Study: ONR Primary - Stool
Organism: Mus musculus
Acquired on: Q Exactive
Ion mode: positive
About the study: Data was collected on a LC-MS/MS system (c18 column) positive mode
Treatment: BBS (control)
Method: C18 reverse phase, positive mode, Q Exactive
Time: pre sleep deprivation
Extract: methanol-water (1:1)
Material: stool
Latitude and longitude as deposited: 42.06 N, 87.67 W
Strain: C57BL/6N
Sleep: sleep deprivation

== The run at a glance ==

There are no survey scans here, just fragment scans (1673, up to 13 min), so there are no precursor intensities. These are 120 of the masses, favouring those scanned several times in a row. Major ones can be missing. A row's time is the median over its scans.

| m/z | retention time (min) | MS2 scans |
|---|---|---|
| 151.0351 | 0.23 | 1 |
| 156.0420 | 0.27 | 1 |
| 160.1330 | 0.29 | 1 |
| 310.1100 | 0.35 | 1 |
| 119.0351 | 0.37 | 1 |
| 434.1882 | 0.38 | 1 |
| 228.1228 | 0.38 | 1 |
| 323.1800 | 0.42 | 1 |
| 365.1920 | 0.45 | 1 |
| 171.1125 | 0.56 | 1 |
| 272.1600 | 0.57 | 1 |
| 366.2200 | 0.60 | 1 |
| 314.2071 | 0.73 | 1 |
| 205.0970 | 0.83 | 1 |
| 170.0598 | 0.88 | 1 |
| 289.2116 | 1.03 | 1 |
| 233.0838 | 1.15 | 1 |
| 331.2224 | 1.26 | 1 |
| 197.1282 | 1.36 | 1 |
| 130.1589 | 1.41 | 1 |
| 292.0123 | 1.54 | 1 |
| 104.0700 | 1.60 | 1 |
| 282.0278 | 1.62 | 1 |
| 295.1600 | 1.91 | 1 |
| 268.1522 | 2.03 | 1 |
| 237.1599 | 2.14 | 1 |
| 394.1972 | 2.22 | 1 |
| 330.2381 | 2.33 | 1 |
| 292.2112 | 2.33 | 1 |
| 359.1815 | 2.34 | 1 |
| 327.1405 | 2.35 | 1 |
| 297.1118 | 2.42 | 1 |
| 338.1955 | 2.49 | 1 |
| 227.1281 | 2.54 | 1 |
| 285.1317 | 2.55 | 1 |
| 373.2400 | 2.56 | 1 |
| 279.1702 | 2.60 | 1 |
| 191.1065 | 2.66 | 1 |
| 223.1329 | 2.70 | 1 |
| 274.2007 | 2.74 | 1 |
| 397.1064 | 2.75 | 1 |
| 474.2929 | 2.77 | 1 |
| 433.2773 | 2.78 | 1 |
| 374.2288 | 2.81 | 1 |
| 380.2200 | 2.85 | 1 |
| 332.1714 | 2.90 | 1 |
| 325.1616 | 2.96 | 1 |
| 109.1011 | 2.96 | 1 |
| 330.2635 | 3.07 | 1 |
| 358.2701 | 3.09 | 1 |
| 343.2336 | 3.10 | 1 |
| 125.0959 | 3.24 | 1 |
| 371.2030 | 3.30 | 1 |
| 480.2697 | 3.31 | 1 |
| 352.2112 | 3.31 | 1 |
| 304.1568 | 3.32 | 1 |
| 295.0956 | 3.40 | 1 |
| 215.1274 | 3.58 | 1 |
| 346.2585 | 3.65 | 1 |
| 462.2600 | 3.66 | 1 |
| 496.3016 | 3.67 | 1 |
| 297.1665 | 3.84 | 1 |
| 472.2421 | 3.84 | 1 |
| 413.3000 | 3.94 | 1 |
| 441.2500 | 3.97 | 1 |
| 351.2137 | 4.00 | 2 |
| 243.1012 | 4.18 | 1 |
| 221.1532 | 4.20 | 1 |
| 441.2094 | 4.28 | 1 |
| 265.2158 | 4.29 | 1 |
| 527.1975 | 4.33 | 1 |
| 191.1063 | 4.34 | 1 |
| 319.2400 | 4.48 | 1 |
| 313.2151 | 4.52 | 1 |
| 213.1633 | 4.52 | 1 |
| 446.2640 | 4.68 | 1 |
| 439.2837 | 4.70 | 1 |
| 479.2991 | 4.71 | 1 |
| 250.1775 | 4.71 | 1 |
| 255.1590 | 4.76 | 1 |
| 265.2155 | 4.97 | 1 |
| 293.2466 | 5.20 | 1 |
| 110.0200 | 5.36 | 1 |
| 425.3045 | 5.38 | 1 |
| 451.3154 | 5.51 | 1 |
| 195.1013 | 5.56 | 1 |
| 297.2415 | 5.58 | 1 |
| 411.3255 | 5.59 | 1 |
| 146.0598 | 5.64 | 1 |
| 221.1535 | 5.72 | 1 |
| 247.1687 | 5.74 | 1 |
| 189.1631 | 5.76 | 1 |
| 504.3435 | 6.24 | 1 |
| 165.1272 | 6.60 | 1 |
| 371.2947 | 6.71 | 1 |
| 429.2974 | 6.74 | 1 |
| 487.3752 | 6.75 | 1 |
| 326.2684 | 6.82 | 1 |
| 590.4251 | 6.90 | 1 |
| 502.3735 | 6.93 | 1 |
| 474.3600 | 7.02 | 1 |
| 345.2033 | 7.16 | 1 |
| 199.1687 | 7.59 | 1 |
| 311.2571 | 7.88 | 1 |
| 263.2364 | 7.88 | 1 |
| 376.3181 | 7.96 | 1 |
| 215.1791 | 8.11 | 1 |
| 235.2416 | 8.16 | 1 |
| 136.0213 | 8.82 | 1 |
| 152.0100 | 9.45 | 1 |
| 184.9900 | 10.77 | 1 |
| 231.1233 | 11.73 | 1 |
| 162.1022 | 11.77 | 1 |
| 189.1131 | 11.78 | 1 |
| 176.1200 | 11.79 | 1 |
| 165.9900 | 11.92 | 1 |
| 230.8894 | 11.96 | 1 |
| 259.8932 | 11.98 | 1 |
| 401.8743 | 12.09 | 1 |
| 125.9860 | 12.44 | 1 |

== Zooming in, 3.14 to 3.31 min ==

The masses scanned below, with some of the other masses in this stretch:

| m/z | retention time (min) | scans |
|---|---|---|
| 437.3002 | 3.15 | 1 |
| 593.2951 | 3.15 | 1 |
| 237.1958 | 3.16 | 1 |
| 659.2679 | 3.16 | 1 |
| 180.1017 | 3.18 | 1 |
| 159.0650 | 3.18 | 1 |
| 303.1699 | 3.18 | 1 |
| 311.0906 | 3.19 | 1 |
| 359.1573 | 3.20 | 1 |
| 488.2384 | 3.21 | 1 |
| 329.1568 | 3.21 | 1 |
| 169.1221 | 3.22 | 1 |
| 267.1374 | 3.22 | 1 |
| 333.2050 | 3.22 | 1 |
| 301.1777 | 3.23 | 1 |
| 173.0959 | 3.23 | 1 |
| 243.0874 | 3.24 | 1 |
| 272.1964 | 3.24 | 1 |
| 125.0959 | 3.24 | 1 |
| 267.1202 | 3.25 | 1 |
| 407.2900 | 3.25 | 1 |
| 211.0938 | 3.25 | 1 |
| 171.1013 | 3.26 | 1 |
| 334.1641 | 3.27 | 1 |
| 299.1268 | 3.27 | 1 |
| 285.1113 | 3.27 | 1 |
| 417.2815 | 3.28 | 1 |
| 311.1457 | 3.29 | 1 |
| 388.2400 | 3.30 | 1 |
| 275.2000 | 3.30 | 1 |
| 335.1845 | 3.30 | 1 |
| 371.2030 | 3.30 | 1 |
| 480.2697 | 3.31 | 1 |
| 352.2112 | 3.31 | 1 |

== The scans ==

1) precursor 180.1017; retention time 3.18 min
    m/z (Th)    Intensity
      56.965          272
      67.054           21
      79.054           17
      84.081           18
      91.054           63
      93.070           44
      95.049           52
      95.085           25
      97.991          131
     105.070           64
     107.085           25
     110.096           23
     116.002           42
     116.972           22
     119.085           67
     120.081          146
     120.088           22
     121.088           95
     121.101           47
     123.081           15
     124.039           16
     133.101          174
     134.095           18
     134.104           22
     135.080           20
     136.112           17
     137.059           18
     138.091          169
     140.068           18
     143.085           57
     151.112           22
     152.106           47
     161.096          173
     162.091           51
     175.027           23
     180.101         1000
The ion is C10H14NO2+.

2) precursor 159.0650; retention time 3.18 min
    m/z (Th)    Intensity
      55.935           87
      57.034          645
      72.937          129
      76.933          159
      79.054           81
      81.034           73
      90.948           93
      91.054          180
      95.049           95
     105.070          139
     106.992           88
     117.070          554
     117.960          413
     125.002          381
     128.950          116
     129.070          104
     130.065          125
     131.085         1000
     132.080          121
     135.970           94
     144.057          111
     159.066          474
Ion formula probably C7H11O4+. This scan alone may not settle the call.

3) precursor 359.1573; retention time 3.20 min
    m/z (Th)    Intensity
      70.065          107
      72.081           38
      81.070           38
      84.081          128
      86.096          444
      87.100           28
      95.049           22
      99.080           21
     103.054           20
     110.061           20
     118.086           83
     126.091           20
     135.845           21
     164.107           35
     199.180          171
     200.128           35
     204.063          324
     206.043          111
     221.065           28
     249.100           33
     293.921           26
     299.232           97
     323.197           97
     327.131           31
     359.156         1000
Ion C17H24N2NaO5+, likely [M+Na]+ of C17H24N2O5; structure open. This scan alone may not settle the call. Confidence 0.72.
Annotated peaks:
70.065 = C4H8N+
72.081 = C4H10N+
81.070 = C6H9+
84.081 = C5H10N+
86.096 = C5H12N+
95.049 = C6H7O+
99.080 = C6H11O+
103.054 = C8H7+
110.061 = C6H8NO+
118.086 = C5H12NO2+
126.091 = C7H12NO+
164.107 = C10H14NO+
200.128 = C10H18NO3+
204.063 = C9H11NNaO3+
206.043 = C8H9NNaO4+
327.131 = C16H20N2NaO4+
359.156 = C17H24N2NaO5+ precursor

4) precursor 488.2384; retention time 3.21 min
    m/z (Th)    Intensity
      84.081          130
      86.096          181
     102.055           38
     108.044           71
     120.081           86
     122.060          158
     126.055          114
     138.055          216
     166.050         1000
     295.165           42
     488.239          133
Fragments with one fitting formula: 138.055 C7H8NO2+, 126.055 C6H8NO2+, 122.060 C7H8NO+, 120.081 C8H10N+, 108.044 C6H6NO+, 86.096 C5H12N+, 84.081 C5H10N+. Often a marker: 86.096 (leucine or isoleucine immonium); isomers are possible. Tentative formulas, best first: C25H34N3O7+, score 0.45.

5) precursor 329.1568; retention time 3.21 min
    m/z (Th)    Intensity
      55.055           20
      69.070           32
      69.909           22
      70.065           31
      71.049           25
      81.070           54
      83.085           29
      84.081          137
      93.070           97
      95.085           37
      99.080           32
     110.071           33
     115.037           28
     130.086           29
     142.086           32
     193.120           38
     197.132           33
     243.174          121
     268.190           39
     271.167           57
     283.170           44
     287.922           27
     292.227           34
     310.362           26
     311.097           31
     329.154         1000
Fragments with one fitting formula: 142.086 C7H12NO2+, 130.086 C6H12NO2+, 110.071 C5H8N3+, 99.080 C6H11O+, 95.085 C7H11+, 93.070 C7H9+, 84.081 C5H10N+, 83.085 C6H11+, 81.070 C6H9+, 71.049 C4H7O+, 70.065 C4H8N+, 69.070 C5H9+, 55.055 C4H7+. Often a marker: 110.071 (histidine immonium), 84.081 (lysine or pipecolate immonium), 70.065 (proline immonium); isomers are possible.

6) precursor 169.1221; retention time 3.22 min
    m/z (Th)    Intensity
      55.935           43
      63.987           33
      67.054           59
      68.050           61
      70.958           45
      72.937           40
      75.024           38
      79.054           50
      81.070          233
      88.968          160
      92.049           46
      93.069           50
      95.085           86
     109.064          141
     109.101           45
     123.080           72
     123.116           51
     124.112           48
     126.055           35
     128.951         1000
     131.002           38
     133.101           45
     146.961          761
Ion C10H17O2+, likely [M+H]+ of C10H16O2; structure open. Much of the strong signal is not assigned to this ion.

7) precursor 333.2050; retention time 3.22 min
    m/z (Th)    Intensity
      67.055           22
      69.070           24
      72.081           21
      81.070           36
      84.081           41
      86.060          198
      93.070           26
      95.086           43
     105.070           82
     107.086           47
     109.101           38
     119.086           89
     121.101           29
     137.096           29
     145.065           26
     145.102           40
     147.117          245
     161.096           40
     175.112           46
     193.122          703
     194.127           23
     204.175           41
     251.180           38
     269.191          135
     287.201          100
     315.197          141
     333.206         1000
[M+H]+ of C20H28O4; a weak lead is Marrubiin, CC1CC2OC(=O)C3(C)CCCC(C)(C23)C1(O)CCc1ccoc1 or something close to it. Confidence 0.51.
Annotated peaks:
81.070 = C6H9+
95.086 = C7H11+
105.070 = C8H9+
107.086 = C8H11+
109.101 = C8H13+
119.086 = C9H11+
121.101 = C9H13+
137.096 = C9H13O+
145.102 = C11H13+
147.117 = C11H15+
161.096 = C11H13O+
175.112 = C12H15O+
193.122 = C12H17O2+
287.201 = C19H27O2+
333.206 = C20H29O4+ precursor
Chance of each structure for C20H28O4 [M+H]+:
0.46 Marrubiin, CC1CC2OC(=O)C3(C)CCCC(C)(C23)C1(O)CCc1ccoc1
0.23 CC1CCC2C3(C)CCCC2(OC3=O)C1(C)CCC1=CC(=O)OC1
0.04 CC(=CC1CC(C)=CC(=O)O1)CCCC(C)C1=CC(=O)C(C)(C)O1
0.27 something else

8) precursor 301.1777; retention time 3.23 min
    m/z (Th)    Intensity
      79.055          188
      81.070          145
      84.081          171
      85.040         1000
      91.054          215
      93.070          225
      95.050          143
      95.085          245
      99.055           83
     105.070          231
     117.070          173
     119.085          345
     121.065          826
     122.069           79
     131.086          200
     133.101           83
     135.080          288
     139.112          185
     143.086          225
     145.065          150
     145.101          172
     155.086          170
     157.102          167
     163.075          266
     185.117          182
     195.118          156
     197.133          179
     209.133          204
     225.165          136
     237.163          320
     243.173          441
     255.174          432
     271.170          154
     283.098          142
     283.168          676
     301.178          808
Neutral losses: H2O to 283.168, CH2O2 to 255.174. Fragments with one fitting formula: 145.101 C11H13+, 139.112 C9H15O+, 135.080 C9H11O+, 133.101 C10H13+, 131.086 C10H11+, 121.065 C8H9O+, 119.085 C9H11+, 105.070 C8H9+, 99.055 C4H7N2O+, 95.085 C7H11+, 95.050 C6H7O+, 93.070 C7H9+, 91.054 C7H7+, 85.040 C3H5N2O+, 84.081 C5H10N+, 81.070 C6H9+, 79.055 C6H7+. Often a marker: 91.054 (benzyl or tropylium), 84.081 (lysine or pipecolate immonium); isomers are possible.

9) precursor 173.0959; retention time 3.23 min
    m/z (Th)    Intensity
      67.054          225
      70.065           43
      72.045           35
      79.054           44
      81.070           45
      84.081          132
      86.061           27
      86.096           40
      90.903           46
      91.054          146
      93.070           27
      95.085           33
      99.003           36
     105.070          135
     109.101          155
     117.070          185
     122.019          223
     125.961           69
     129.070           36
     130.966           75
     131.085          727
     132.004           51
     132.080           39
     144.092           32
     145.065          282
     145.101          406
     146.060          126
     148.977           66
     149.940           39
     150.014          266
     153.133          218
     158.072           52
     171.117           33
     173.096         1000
Neutral losses: CO to 145.101, C2H4 to 145.065, C2H2O to 131.085. Fragments with one fitting formula: 145.101 C11H13+, 131.085 C10H11+, 117.070 C9H9+, 109.101 C8H13+, 105.070 C8H9+, 91.054 C7H7+, 81.070 C6H9+, 79.054 C6H7+, 67.054 C5H7+. Often a marker: 91.054 (benzyl or tropylium); isomers are possible.

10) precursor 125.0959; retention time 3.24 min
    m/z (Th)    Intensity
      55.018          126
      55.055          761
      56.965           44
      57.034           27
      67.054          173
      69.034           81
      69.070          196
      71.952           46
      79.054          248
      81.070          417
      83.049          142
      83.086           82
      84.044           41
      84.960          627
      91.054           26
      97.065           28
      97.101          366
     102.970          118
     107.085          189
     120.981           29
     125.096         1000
Ion C8H13O+, likely [M+H]+ of C8H12O; structure open. Confidence 0.79.
Annotated peaks:
55.018 = C3H3O+
55.055 = C4H7+
67.054 = C5H7+
69.034 = C4H5O+
69.070 = C5H9+
79.054 = C6H7+
81.070 = C6H9+
83.049 = C5H7O+
83.086 = C6H11+
97.101 = C7H13+
107.085 = C8H11+
125.096 = C8H13O+ precursor

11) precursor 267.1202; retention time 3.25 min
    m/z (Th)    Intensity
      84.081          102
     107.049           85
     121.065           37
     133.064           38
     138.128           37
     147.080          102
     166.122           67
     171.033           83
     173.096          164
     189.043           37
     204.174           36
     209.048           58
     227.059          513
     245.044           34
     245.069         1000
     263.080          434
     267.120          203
Fragments with one fitting formula: 84.081 C5H10N+.

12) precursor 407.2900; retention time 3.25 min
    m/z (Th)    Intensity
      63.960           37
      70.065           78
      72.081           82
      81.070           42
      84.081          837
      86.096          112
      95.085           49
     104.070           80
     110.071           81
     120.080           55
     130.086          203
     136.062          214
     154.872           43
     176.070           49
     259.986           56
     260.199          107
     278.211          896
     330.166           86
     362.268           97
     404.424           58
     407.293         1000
Neutral losses: CH3NO to 362.268. Tentative formulas, best first: C23H39N2O4+, score 0.57. If right, neutral C23H38N2O4, [M+H]+. Under C23H39N2O4+: peaks explained: 362.268 C22H36NO3+, 278.211 C17H28NO2+, 176.070 C10H10NO2+, 130.086 C6H12NO2+, 120.080 C8H10N+, 104.070 C4H10NO2+, 95.085 C7H11+, 86.096 C5H12N+, 84.081 C5H10N+, 81.070 C6H9+, 72.081 C4H10N+, 70.065 C4H8N+.

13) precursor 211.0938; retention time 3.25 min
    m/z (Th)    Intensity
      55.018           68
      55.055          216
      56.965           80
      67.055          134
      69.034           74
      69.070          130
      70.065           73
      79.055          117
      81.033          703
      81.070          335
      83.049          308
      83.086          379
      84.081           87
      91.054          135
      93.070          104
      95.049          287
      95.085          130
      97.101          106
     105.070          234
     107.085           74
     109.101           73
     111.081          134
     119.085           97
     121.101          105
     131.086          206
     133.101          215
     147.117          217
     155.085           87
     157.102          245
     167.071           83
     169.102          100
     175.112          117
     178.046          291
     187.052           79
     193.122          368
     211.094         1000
Fragments with one fitting formula: 111.081 C7H11O+, 109.101 C8H13+, 97.101 C7H13+, 95.085 C7H11+, 83.086 C6H11+, 83.049 C5H7O+, 81.070 C6H9+, 70.065 C4H8N+, 69.070 C5H9+, 69.034 C4H5O+, 67.055 C5H7+, 55.055 C4H7+.

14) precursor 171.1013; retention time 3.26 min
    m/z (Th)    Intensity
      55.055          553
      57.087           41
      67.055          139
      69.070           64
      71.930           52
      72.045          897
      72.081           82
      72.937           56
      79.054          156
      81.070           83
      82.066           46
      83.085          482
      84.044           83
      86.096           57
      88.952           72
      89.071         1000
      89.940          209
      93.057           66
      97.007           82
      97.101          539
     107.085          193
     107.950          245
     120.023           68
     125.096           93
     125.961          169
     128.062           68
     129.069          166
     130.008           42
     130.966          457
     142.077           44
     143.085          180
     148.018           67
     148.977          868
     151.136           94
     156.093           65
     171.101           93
The ion is C9H15O3+. This scan alone may not settle the call. Much of the strong signal is not assigned to this ion.

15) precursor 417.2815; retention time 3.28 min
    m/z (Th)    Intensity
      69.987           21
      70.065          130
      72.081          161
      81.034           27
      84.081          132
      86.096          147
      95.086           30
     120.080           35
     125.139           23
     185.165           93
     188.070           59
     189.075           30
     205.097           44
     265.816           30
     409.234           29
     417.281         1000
Fragments with one fitting formula: 120.080 C8H10N+, 95.086 C7H11+, 86.096 C5H12N+, 84.081 C5H10N+, 81.034 C5H5O+, 72.081 C4H10N+, 70.065 C4H8N+. Often a marker: 120.080 (phenylalanine immonium), 86.096 (leucine or isoleucine immonium), 84.081 (lysine or pipecolate immonium); isomers are possible.

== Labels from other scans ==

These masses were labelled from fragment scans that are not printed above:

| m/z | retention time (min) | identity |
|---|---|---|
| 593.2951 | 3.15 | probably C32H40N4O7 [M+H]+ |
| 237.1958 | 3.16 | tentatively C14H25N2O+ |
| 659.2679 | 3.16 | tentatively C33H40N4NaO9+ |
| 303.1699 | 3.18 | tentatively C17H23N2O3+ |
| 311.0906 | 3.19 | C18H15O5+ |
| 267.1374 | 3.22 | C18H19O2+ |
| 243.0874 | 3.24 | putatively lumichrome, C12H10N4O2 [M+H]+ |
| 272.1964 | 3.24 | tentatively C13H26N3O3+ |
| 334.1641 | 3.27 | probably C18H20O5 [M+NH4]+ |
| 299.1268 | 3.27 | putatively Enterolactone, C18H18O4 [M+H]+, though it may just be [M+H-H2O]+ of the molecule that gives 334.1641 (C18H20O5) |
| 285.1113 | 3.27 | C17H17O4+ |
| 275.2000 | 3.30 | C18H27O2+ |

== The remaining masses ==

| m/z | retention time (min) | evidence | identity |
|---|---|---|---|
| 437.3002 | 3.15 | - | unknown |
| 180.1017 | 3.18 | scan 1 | probably C10H14NO2+ |
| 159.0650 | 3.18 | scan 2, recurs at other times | tentatively C7H11O4+ (perhaps background, or a peak's tail) |
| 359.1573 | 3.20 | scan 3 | probably C17H24N2O5 [M+Na]+ |
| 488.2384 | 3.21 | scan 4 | unknown |
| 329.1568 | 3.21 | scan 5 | unknown |
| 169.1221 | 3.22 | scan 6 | probably C10H16O2 [M+H]+ (the spectrum may be mixed) |
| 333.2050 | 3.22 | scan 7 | tentatively Marrubiin or an isomer, C20H28O4 [M+H]+ |
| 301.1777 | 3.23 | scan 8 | unknown |
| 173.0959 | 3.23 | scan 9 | unknown |
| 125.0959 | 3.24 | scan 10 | probably C8H12O [M+H]+ |
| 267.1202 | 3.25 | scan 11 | unknown |
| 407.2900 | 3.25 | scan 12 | unknown |
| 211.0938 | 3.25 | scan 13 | unknown |
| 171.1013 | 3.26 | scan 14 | probably C9H15O3+ (the spectrum may be mixed) |
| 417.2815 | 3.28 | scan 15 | unknown |
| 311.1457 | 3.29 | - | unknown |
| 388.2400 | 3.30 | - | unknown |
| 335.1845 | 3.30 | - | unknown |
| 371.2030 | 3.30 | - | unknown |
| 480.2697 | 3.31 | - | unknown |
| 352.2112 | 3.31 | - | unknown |